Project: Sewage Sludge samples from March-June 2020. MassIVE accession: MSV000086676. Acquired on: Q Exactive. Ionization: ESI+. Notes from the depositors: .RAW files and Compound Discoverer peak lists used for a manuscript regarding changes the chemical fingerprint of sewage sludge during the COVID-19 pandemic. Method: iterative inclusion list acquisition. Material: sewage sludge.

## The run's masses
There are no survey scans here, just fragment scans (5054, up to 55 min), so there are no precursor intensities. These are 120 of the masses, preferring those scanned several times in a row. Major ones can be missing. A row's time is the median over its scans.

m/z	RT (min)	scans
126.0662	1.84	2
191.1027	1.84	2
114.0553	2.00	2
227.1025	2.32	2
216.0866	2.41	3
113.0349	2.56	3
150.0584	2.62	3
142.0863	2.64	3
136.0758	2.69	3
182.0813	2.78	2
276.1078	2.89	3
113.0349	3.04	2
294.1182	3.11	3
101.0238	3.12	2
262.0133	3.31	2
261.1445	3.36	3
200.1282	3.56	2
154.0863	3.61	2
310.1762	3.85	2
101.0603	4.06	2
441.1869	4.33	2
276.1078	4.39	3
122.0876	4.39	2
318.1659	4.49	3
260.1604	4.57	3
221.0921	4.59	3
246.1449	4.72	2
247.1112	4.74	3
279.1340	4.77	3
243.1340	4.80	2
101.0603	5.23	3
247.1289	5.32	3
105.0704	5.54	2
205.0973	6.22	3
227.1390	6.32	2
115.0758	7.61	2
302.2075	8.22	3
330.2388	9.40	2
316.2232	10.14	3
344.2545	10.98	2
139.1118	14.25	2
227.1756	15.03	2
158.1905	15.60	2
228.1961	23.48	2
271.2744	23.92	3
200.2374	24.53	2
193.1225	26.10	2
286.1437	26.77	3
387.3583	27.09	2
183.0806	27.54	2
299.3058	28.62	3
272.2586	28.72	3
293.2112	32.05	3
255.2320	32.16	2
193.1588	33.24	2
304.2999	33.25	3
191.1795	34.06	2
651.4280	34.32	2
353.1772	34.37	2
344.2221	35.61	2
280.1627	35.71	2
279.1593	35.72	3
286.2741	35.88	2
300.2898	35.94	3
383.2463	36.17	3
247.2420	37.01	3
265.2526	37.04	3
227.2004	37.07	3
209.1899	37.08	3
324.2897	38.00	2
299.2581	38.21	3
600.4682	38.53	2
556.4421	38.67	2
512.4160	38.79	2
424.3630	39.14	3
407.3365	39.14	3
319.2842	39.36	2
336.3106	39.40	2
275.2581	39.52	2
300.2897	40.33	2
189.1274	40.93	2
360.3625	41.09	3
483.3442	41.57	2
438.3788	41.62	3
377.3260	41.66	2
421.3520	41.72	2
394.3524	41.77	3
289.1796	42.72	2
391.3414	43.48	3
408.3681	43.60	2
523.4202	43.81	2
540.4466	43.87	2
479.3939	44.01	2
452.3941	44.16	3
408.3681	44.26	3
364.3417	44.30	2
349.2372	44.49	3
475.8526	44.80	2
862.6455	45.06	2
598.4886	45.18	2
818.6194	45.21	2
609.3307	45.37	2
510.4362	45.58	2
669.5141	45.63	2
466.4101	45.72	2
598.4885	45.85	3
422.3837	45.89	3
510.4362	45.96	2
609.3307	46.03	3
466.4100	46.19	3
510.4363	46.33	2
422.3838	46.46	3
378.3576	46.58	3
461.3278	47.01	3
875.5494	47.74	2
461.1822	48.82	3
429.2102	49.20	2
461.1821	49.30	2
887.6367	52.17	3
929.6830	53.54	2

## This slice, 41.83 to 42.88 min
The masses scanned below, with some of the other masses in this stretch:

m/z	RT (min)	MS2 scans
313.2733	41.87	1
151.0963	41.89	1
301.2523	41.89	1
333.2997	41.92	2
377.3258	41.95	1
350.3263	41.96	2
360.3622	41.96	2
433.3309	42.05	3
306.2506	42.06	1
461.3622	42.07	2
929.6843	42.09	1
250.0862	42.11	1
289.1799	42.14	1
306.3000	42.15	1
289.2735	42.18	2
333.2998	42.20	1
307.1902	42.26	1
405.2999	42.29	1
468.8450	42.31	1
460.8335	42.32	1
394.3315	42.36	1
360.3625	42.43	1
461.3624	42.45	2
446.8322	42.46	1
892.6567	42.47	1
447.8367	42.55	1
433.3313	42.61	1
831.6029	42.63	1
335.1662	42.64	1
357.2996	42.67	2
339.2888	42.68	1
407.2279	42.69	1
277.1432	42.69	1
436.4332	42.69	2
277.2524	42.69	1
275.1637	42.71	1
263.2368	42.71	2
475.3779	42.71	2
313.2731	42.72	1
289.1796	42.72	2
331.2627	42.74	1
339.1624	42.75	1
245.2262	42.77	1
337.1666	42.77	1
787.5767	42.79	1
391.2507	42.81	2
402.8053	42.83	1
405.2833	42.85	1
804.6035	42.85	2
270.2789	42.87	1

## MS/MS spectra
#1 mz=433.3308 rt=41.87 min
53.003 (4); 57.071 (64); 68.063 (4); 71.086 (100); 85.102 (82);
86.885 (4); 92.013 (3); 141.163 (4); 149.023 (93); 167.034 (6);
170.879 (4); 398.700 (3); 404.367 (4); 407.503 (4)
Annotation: Ion C27H45O4+, likely [M+H]+ of C27H44O4; structure open. Class: Benzene and substituted derivatives.
Structure candidates for C27H44O4 [M+H]+, most likely first:
CC(C)CCCCCCCOC(=O)c1ccccc1C(=O)OCCCCCCC(C)C (0.14)
2-O-decyl 1-O-nonyl benzene-1,2-dicarboxylate, CCCCCCCCCCOC(=O)c1ccccc1C(=O)OCCCCCCCCC (0.09)
something else (0.77)
Peak formulas, by exact mass:
57.071 C4H9+
71.086 C5H11+
85.102 C6H13+
149.023 C8H5O3+
167.034 C8H7O4+

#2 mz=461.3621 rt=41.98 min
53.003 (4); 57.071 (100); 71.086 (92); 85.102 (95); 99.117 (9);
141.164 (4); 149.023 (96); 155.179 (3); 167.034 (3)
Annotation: Tentatively CC(C)CCCCCCCCOC(=O)c1ccccc1C(=O)OCCCCCCCC(C)C or a related isomer (C29H48O4, [M+H]+). Class: Benzene and substituted derivatives.
Structure candidates for C29H48O4 [M+H]+, most likely first:
CC(C)CCCCCCCCOC(=O)c1ccccc1C(=O)OCCCCCCCC(C)C (0.16)
1-O-decyl 2-O-undecyl benzene-1,2-dicarboxylate, CCCCCCCCCCCOC(=O)c1ccccc1C(=O)OCCCCCCCCCC (0.08)
CC(C)CCCCCCCCCCOC(=O)c1ccccc1C(=O)OCCCCCC(C)C (0.05)
1-O-decyl 2-O-(9-methyldecyl) benzene-1,2-dicarboxylate, CCCCCCCCCCOC(=O)c1ccccc1C(=O)OCCCCCCCCC(C)C (0.04)
2-O-(8-methylnonyl) 1-O-undecyl benzene-1,2-dicarboxylate, CCCCCCCCCCCOC(=O)c1ccccc1C(=O)OCCCCCCCC(C)C (0.03)
something else (0.64)
Peak formulas, by exact mass:
53.003 C3HO+
57.071 C4H9+
71.086 C5H11+
85.102 C6H13+
99.117 C7H15+
149.023 C8H5O3+

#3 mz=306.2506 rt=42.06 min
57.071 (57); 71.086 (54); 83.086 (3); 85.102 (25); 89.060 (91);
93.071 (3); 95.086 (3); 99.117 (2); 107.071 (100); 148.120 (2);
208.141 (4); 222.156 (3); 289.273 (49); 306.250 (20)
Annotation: Low-mass fragments fit 89.060 C4H9O2+, 85.102 C6H13+, 71.086 C5H11+. Commonly read as 89.060 (polyethylene glycol unit), though other structures fit.

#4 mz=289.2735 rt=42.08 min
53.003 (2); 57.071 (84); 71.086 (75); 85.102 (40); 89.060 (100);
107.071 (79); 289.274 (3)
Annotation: Ion C17H37O3+, likely [M+H]+ of C17H36O3; structure open. Class: Organooxygen compounds.
Structure candidates for C17H36O3 [M+H]+, most likely first:
2-(2-tridecoxyethoxy)ethanol, CCCCCCCCCCCCCOCCOCCO (0.27)
something else (0.73)
Peak formulas, by exact mass:
57.071 C4H9+
71.086 C5H11+
85.102 C6H13+
107.071 C4H11O3+ (loss of C13H26)
289.274 C17H37O3+ precursor

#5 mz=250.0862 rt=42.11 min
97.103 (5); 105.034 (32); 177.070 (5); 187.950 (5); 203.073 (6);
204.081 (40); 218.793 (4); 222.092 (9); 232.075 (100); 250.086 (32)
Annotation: Tentative composition C16H12NO2+. The call may need more than this one scan.

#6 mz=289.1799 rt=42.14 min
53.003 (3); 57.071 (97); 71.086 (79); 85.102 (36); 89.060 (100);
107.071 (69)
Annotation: Tentative composition C18H25O3+.
Peak formulas, by exact mass:
57.071 C4H9+
71.086 C5H11+
85.102 C6H13+
107.071 C4H11O3+ (loss of C14H14)

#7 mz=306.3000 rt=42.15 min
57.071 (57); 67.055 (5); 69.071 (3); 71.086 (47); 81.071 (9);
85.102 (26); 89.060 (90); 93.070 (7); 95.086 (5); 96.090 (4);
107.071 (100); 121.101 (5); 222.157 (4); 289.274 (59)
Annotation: Appears at about the same time as scan 4, and together they fit one molecule, C17H36O3, as [M+H]+ there and [M+NH4]+ here. So this ion is probably C17H40NO3+.
Structure candidates for C17H36O3 [M+NH4]+, most likely first:
2-(2-tridecoxyethoxy)ethanol, CCCCCCCCCCCCCOCCOCCO (0.16)
something else (0.84)
Peak formulas, by exact mass:
57.071 C4H9+
67.055 C5H7+
71.086 C5H11+
81.071 C6H9+
85.102 C6H13+
93.070 C7H9+
95.086 C7H11+
107.071 C4H11O3+ (loss of C13H29N)
121.101 C9H13+

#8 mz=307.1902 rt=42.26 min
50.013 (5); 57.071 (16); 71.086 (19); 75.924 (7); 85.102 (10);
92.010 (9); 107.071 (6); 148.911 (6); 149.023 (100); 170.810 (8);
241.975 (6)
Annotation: Ion C18H27O4+, likely [M+H]+ of C18H26O4; structure open. Class: Benzene and substituted derivatives.
Peak formulas, by exact mass:
57.071 C4H9+
71.086 C5H11+
85.102 C6H13+
107.071 C4H11O3+
149.023 C8H5O3+ (loss of C10H22O)

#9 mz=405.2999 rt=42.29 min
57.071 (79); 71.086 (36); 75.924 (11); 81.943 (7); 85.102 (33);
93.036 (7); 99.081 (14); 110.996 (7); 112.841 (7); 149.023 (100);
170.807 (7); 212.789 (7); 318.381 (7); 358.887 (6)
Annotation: Ion C25H41O4+, likely [M+H]+ of C25H40O4; structure open.
Structure candidates for C25H40O4 [M+H]+, most likely first:
1-O-heptyl 2-O-(8-methylnonyl) benzene-1,2-dicarboxylate, CCCCCCCOC(=O)c1ccccc1C(=O)OCCCCCCCC(C)C (0.20)
CC(C)CCCCCCCOC(=O)c1ccccc1C(=O)OCCCCC(C)C (in silico) (0.10)
CC(C)CCCCCCOC(=O)c1ccccc1C(=O)OCCCCCC(C)C (0.05)
CCCCCCCCCCOC(=O)c1ccccc1C(=O)OC(C(C)C)C(C)C (0.04)
something else (0.61)
Peak formulas, by exact mass:
57.071 C4H9+
71.086 C5H11+
85.102 C6H13+
99.081 C6H11O+
149.023 C8H5O3+

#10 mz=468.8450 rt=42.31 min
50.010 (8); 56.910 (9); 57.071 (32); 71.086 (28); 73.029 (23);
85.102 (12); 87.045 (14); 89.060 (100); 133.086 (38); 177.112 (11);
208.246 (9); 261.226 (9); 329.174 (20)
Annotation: Low-mass fragments fit 89.060 C4H9O2+, 87.045 C4H7O2+, 85.102 C6H13+, 71.086 C5H11+. Commonly read as 89.060 (polyethylene glycol unit), though other structures fit.

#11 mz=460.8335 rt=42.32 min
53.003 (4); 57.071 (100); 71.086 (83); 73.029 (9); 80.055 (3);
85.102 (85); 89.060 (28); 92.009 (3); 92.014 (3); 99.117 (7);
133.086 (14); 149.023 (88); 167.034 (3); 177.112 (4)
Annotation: Low-mass fragments fit 133.086 C6H13O3+, 99.117 C7H15+, 89.060 C4H9O2+, 85.102 C6H13+, 73.029 C3H5O2+, 71.086 C5H11+. Commonly read as 89.060 (polyethylene glycol unit), though other structures fit.

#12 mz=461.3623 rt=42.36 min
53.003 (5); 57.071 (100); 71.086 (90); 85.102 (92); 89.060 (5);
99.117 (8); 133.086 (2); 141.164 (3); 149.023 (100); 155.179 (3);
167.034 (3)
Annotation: Tentatively CC(C)CCCCCCCCOC(=O)c1ccccc1C(=O)OCCCCCCCC(C)C or a related isomer (C29H48O4, [M+H]+). Class: Benzene and substituted derivatives.
Structure candidates for C29H48O4 [M+H]+, most likely first:
CC(C)CCCCCCCCOC(=O)c1ccccc1C(=O)OCCCCCCCC(C)C (0.16)
1-O-decyl 2-O-undecyl benzene-1,2-dicarboxylate, CCCCCCCCCCCOC(=O)c1ccccc1C(=O)OCCCCCCCCCC (0.08)
CC(C)CCCCCCCCCCOC(=O)c1ccccc1C(=O)OCCCCCC(C)C (0.05)
1-O-decyl 2-O-(9-methyldecyl) benzene-1,2-dicarboxylate, CCCCCCCCCCOC(=O)c1ccccc1C(=O)OCCCCCCCCC(C)C (0.04)
2-O-(8-methylnonyl) 1-O-undecyl benzene-1,2-dicarboxylate, CCCCCCCCCCCOC(=O)c1ccccc1C(=O)OCCCCCCCC(C)C (0.03)
something else (0.64)
Peak formulas, by exact mass:
53.003 C3HO+
57.071 C4H9+
71.086 C5H11+
85.102 C6H13+
99.117 C7H15+
149.023 C8H5O3+

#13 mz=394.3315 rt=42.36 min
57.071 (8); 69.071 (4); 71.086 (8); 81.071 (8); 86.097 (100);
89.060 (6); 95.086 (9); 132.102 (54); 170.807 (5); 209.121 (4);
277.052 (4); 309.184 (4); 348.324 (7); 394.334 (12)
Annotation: A weak lead: FA 18:2 amide of leucine, C24H43NO3, [M+H]+.
Peak formulas, by exact mass:
57.071 C4H9+
69.071 C5H9+
71.086 C5H11+
81.071 C6H9+
86.097 C5H12N+
95.086 C7H11+
132.102 C6H14NO2+
394.334 C24H44NO3+ precursor

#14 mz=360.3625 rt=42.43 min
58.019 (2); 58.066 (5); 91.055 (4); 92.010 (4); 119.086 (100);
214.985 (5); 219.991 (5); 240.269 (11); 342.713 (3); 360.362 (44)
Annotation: Tentatively (4-ethylphenyl)methyl-dimethyl-tetradecylazanium, CCCCCCCCCCCCCC[N+](C)(C)Cc1ccc(CC)cc1 or a related isomer (C25H46N, [M]+). Class: Benzene and substituted derivatives.
Peak formulas, by exact mass:
58.066 C3H8N+
91.055 C7H7+
119.086 C9H11+
240.269 C16H34N+ (loss of C9H12)
360.362 C25H46N+ precursor

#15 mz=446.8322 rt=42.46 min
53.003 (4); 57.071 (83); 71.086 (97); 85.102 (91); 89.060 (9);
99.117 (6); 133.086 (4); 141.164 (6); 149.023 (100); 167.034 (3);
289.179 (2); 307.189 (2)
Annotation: Low-mass fragments fit 149.023 C8H5O3+, 141.164 C10H21+, 99.117 C7H15+, 89.060 C4H9O2+, 85.102 C6H13+. Commonly read as 149.023 (phthalate), though other structures fit.

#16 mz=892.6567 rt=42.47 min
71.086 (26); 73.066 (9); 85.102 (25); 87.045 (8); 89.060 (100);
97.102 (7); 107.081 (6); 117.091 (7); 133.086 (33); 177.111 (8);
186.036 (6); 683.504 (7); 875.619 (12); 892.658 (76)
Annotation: Ion C44H94NO16+, likely [M+NH4]+ of C44H90O16; structure open. Class: Organooxygen compounds.
Peak formulas, by exact mass:
71.086 C5H11+
73.066 C4H9O+
85.102 C6H13+
87.045 C4H7O2+
89.060 C4H9O2+
97.102 C7H13+
117.091 C6H13O2+
133.086 C6H13O3+
892.658 C44H94NO16+ precursor

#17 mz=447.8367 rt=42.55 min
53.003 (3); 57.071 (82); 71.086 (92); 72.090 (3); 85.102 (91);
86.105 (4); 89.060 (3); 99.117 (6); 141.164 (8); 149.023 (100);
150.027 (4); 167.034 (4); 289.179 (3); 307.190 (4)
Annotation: Low-mass fragments fit 99.117 C7H15+, 85.102 C6H13+.

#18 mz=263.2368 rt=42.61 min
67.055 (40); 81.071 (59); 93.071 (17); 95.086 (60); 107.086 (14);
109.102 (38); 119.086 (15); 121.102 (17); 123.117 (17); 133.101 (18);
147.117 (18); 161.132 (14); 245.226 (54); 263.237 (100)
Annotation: The ion is C18H31O+. Class: Fatty Acyls.
Peak formulas, by exact mass:
67.055 C5H7+ (loss of C13H24O)
81.071 C6H9+ (loss of C12H22O)
93.071 C7H9+ (loss of C11H22O)
95.086 C7H11+ (loss of C11H20O)
107.086 C8H11+ (loss of C10H20O)
109.102 C8H13+ (loss of C10H18O)
119.086 C9H11+ (loss of C9H20O)
121.102 C9H13+ (loss of C9H18O)
123.117 C9H15+ (loss of C9H16O)
133.101 C10H13+ (loss of C8H18O)
147.117 C11H15+ (loss of C7H16O)
161.132 C12H17+ (loss of C6H14O)
263.237 C18H31O+ precursor

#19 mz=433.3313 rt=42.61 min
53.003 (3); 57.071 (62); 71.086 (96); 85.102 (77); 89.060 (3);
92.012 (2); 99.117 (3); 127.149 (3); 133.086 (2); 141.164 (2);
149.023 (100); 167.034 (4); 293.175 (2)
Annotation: Ion C27H45O4+, likely [M+H]+ of C27H44O4; structure open.
Structure candidates for C27H44O4 [M+H]+, most likely first:
CC(C)CCCCCCCOC(=O)c1ccccc1C(=O)OCCCCCCC(C)C (0.14)
2-O-decyl 1-O-nonyl benzene-1,2-dicarboxylate, CCCCCCCCCCOC(=O)c1ccccc1C(=O)OCCCCCCCCC (0.09)
something else (0.77)
Peak formulas, by exact mass:
57.071 C4H9+
71.086 C5H11+
85.102 C6H13+
149.023 C8H5O3+

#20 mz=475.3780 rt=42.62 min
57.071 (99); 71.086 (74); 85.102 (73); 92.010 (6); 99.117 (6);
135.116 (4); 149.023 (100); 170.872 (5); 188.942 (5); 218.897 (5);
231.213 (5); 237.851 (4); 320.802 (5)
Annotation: Ion C30H51O4+, likely [M+H]+ of C30H50O4; structure open. Class: Benzene and substituted derivatives.
Structure candidates for C30H50O4 [M+H]+, most likely first:
bis(9-methyldecyl) benzene-1,2-dicarboxylate, CC(C)CCCCCCCCOC(=O)c1ccccc1C(=O)OCCCCCCCCC(C)C (0.15)
Diundecyl phthalate, CCCCCCCCCCCOC(=O)c1ccccc1C(=O)OCCCCCCCCCCC (0.07)
bis(3,7,7-trimethyloctyl) benzene-1,2-dicarboxylate, CC(CCCC(C)(C)C)CCOC(=O)c1ccccc1C(=O)OCCC(C)CCCC(C)(C)C (0.05)
something else (0.73)
Peak formulas, by exact mass:
57.071 C4H9+
71.086 C5H11+
85.102 C6H13+
99.117 C7H15+
149.023 C8H5O3+
231.213 C17H27+

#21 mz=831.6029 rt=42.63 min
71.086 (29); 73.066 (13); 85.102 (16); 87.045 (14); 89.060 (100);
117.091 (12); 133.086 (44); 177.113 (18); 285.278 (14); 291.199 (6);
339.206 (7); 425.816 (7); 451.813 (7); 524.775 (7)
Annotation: Ion C42H87O15+, likely [M+H]+ of C42H86O15; structure open. Class: Organooxygen compounds.
Structure candidates for C42H86O15 [M+H]+, most likely first:
CCCCCCCCCCCCCCOCCOCCOCCOCCOCCOCCOCCOCCOCCOCCOCCOCCOCCOCCO (0.50)
something else (0.50)
Peak formulas, by exact mass:
71.086 C5H11+
73.066 C4H9O+
85.102 C6H13+
87.045 C4H7O2+
89.060 C4H9O2+
117.091 C6H13O2+
133.086 C6H13O3+
177.113 C8H17O4+

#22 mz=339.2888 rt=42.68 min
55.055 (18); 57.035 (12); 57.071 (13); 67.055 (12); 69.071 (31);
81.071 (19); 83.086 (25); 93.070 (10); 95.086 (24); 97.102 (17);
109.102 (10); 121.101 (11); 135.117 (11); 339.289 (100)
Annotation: Ion C21H39O3+, likely [M+H-H2O]+ of C21H40O4; structure open. Class: Glycerolipids.
Peak formulas, by exact mass:
55.055 C4H7+
57.035 C3H5O+
57.071 C4H9+
67.055 C5H7+
69.071 C5H9+
81.071 C6H9+
83.086 C6H11+
93.070 C7H9+
95.086 C7H11+
97.102 C7H13+
109.102 C8H13+
121.101 C9H13+
135.117 C10H15+
339.289 C21H39O3+ precursor

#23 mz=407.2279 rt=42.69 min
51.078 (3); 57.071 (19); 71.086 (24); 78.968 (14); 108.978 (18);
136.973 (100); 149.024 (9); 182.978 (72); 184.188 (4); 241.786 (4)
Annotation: Ion C20H39O4S2+, likely [M+H]+ of C20H38O4S2; structure open.
Structure candidates for C20H38O4S2 [M+H]+, most likely first:
CCCCC(CC)COC(=O)CSSCC(=O)OCC(CC)CCCC (0.40)
CC(C)CCCCCOC(=O)CSSCC(=O)OCCCCCC(C)C (0.06)
octyl 2-[(2-octoxy-2-oxoethyl)disulfanyl]acetate, CCCCCCCCOC(=O)CSSCC(=O)OCCCCCCCC (0.04)
something else (0.50)
Peak formulas, by exact mass:
57.071 C4H9+
71.086 C5H11+
78.968 CH3S2+
108.978 C2H5OS2+
136.973 C3H5O2S2+
182.978 C4H7O4S2+

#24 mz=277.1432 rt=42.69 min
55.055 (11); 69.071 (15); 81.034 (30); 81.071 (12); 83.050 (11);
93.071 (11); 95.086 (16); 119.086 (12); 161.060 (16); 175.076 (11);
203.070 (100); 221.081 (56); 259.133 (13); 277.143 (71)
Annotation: Precursor loses H2O to 259.133, C4H8 to 221.081. Low-mass fragments fit 119.086 C9H11+, 95.086 C7H11+, 93.071 C7H9+, 83.050 C5H7O+, 81.071 C6H9+.

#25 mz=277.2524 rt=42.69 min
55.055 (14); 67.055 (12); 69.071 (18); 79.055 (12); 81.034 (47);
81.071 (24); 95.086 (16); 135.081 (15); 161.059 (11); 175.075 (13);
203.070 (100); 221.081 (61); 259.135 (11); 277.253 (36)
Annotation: Tentative composition C19H33O+. The call may need more than this one scan.

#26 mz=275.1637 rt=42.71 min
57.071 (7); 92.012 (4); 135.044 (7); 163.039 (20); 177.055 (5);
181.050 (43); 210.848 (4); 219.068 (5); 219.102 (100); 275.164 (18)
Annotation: Tentative composition C17H23O3+.
Structure candidates for C17H22O3 [M+H]+, most likely first:
Nervogenic acid, CC(C)=CCc1cc(C(=O)O)cc(CC=C(C)C)c1O (0.11)
something else (0.89)
Peak formulas, by exact mass:
57.071 C4H9+
135.044 C8H7O2+ (loss of C9H16O)
163.039 C9H7O3+ (loss of C8H16)
177.055 C10H9O3+ (loss of C7H14)
219.102 C13H15O3+ (loss of C4H8)
275.164 C17H23O3+ precursor

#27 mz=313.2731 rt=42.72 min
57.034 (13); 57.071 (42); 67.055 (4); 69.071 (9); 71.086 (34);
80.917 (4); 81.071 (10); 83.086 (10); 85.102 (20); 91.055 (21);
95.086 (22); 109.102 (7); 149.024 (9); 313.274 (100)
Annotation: Likely the lipid MG 16:0 (C19H38O4, [M+H-H2O]+).
Peak formulas, by exact mass:
57.034 C3H5O+
57.071 C4H9+
67.055 C5H7+
69.071 C5H9+
71.086 C5H11+
81.071 C6H9+
83.086 C6H11+
85.102 C6H13+
91.055 C7H7+
95.086 C7H11+
109.102 C8H13+
313.274 C19H37O3+ precursor

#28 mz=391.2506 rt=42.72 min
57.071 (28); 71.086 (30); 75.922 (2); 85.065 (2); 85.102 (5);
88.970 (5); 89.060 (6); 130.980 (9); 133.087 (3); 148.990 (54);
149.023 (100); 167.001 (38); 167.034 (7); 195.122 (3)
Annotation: Low-mass fragments fit 89.060 C4H9O2+, 85.102 C6H13+, 71.086 C5H11+.

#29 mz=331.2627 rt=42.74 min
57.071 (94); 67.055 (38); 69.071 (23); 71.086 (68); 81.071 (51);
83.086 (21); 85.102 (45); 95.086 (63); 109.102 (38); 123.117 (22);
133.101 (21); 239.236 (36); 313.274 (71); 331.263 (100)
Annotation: The ion is C22H35O2+.
Peak formulas, by exact mass:
57.071 C4H9+
67.055 C5H7+
69.071 C5H9+
71.086 C5H11+
81.071 C6H9+
83.086 C6H11+
85.102 C6H13+
95.086 C7H11+
109.102 C8H13+
123.117 C9H15+
133.101 C10H13+ (loss of C12H22O2)
331.263 C22H35O2+ precursor

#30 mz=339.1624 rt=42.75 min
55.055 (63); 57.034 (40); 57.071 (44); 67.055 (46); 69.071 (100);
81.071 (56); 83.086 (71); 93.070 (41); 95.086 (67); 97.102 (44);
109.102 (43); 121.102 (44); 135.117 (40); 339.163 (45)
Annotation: Low-mass fragments fit 121.102 C9H13+, 109.102 C8H13+, 97.102 C7H13+, 95.086 C7H11+, 93.070 C7H9+, 83.086 C6H11+, 81.071 C6H9+.

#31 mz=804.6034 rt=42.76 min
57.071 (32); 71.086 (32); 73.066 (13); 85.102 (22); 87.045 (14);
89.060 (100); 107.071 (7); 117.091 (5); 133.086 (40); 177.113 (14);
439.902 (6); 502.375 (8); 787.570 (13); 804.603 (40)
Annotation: Tentatively CCCCCCCCCCCCCCOCCOCCOCCOCCOCCOCCOCCOCCOCCOCCOCCOCCOCCO or a related isomer (C40H82O14, [M+NH4]+).
Peak formulas, by exact mass:
57.071 C4H9+
71.086 C5H11+
73.066 C4H9O+
85.102 C6H13+
87.045 C4H7O2+
89.060 C4H9O2+
107.071 C4H11O3+
117.091 C6H13O2+
133.086 C6H13O3+
177.113 C8H17O4+
804.603 C40H86NO14+ precursor

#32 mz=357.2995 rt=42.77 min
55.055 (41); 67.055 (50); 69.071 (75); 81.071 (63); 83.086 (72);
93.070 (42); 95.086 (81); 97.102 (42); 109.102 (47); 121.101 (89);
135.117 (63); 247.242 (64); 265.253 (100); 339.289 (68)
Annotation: Comes out with scan 22, and together they fit one molecule, C21H40O4, as [M+H-H2O]+ there and [M+H]+ here. That would make the ion C21H41O4+.
Peak formulas, by exact mass:
55.055 C4H7+
67.055 C5H7+
69.071 C5H9+
81.071 C6H9+
83.086 C6H11+
93.070 C7H9+
95.086 C7H11+
97.102 C7H13+
109.102 C8H13+
121.101 C9H13+
135.117 C10H15+

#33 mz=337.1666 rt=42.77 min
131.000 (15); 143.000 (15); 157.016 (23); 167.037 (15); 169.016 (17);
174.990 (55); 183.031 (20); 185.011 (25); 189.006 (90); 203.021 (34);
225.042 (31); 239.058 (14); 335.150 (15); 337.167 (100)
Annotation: Reads as metal adduct ion.

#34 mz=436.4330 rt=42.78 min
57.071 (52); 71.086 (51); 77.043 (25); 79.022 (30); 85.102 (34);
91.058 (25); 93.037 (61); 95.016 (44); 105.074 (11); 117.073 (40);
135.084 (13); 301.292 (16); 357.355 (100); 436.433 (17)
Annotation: Low-mass fragments fit 85.102 C6H13+.

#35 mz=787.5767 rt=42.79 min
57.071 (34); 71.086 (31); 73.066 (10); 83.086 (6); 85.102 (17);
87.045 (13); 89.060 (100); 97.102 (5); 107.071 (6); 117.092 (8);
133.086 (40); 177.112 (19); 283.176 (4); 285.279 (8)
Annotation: Comes out with scan 31, and the two masses fit one molecule, C40H82O14, as [M+NH4]+ there and [M+H]+ here. Tentatively CCCCCCCCCCCCCCOCCOCCOCCOCCOCCOCCOCCOCCOCCOCCOCCOCCOCCO or a related isomer (C40H82O14, [M+H]+). Class: Organooxygen compounds.
Structure candidates for C40H82O14 [M+H]+, most likely first:
CCCCCCCCCCCCCCOCCOCCOCCOCCOCCOCCOCCOCCOCCOCCOCCOCCOCCO (0.41)
something else (0.59)
Peak formulas, by exact mass:
57.071 C4H9+
71.086 C5H11+
73.066 C4H9O+
83.086 C6H11+
85.102 C6H13+
87.045 C4H7O2+
89.060 C4H9O2+
97.102 C7H13+
107.071 C4H11O3+
117.092 C6H13O2+
133.086 C6H13O3+
283.176 C12H27O7+

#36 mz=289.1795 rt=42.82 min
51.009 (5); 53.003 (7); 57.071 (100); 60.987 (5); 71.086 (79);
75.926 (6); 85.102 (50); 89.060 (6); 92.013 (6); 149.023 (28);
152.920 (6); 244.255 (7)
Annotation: Tentative composition C18H25O3+. Another ion of the same compound would help confirm this.
Peak formulas, by exact mass:
53.003 C3HO+
57.071 C4H9+
71.086 C5H11+
85.102 C6H13+
149.023 C8H5O3+ (loss of C10H20)

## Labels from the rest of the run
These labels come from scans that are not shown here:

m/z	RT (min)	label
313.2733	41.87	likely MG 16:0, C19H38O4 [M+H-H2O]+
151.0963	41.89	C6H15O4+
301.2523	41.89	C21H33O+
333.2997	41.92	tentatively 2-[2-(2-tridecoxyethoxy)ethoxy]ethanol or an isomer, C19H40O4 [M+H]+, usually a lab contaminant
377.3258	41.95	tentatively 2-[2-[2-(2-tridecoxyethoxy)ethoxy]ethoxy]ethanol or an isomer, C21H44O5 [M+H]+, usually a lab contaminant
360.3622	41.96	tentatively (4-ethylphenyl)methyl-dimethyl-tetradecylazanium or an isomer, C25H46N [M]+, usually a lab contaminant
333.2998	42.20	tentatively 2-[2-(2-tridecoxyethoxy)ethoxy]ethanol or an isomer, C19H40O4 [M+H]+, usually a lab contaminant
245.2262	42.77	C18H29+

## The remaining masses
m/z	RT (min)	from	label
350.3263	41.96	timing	probably [M+NH4]+ of the molecule that gives 333.2997 (tentatively 2-[2-(2-tridecoxyethoxy)ethoxy]ethanol or an isomer), usually a lab contaminant
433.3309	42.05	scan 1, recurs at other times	probably C27H44O4 [M+H]+ (perhaps background, or a peak's tail)
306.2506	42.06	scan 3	unassigned
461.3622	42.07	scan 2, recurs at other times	tentatively CC(C)CCCCCCCCOC(=O)c1ccccc1C(=O)OCCCCCCCC(C)C or an isomer, C29H48O4 [M+H]+, usually a lab contaminant (perhaps background, or a peak's tail)
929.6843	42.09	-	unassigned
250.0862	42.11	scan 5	tentatively C16H12NO2+
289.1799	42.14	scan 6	tentatively C18H25O3+
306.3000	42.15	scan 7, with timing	probably [M+NH4]+ of the molecule that gives 289.2735 (C17H36O3), in a PEG-type series, so probably a contaminant
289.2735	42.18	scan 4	probably C17H36O3 [M+H]+, in a PEG-type series, so probably a contaminant
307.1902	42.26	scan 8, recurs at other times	probably C18H26O4 [M+H]+ (perhaps background, or a peak's tail)
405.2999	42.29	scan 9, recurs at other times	probably C25H40O4 [M+H]+ (perhaps background, or a peak's tail)
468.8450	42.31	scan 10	unassigned
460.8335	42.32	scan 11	unassigned
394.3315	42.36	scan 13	tentatively FA 18:2 amide of leucine, C24H43NO3 [M+H]+
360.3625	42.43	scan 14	tentatively (4-ethylphenyl)methyl-dimethyl-tetradecylazanium or an isomer, C25H46N [M]+, usually a lab contaminant
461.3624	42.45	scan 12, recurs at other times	tentatively CC(C)CCCCCCCCOC(=O)c1ccccc1C(=O)OCCCCCCCC(C)C or an isomer, C29H48O4 [M+H]+, usually a lab contaminant (perhaps background, or a peak's tail)
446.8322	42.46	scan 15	unassigned
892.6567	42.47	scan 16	probably C44H90O16 [M+NH4]+
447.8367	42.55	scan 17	unassigned
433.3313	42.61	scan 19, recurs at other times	probably C27H44O4 [M+H]+ (perhaps background, or a peak's tail)
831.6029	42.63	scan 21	probably C42H86O15 [M+H]+, in a PEG-type series, so probably a contaminant
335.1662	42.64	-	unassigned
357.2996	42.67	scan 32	C21H41O4+
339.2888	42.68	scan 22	probably C21H40O4 [M+H-H2O]+
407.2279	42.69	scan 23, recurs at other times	probably C20H38O4S2 [M+H]+ (perhaps background, or a peak's tail)
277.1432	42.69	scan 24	unassigned
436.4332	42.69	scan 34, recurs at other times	unassigned (perhaps background, or a peak's tail)
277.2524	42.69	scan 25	tentatively C19H33O+
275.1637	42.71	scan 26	tentatively C17H23O3+
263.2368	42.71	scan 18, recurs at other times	C18H31O+ (perhaps background, or a peak's tail)
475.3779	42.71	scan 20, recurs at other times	probably C30H50O4 [M+H]+ (perhaps background, or a peak's tail)
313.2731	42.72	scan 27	likely MG 16:0, C19H38O4 [M+H-H2O]+
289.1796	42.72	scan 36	tentatively C18H25O3+
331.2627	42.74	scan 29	C22H35O2+
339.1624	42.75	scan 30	unassigned
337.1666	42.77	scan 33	probably a metal adduct ion
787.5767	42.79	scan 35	tentatively CCCCCCCCCCCCCCOCCOCCOCCOCCOCCOCCOCCOCCOCCOCCOCCOCCOCCO or an isomer, C40H82O14 [M+H]+, usually a lab contaminant
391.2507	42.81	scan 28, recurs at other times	unassigned (perhaps background, or a peak's tail)
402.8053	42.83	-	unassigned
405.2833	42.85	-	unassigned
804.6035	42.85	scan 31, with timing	probably [M+NH4]+ of the molecule that gives 787.5767 (C40H82O14), usually a lab contaminant
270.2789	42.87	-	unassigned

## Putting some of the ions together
- At 41.92 min, 2 masses probably come from one molecule, tentatively 2-[2-(2-tridecoxyethoxy)ethoxy]ethanol or an isomer (C19H40O4), usually a lab contaminant: 333.2997 [M+H]+ and 350.3263 [M+NH4]+.
- At 42.18 min, 2 masses probably come from one molecule, C17H36O3, in a PEG-type series, so probably a contaminant: 289.2735 [M+H]+ and 306.3000 [M+NH4]+.
- At 42.79 min, 2 masses probably come from one molecule, tentatively CCCCCCCCCCCCCCOCCOCCOCCOCCOCCOCCOCCOCCOCCOCCOCCOCCOCCO or an isomer (C40H82O14), usually a lab contaminant: 787.5767 [M+H]+ and 804.6035 [M+NH4]+.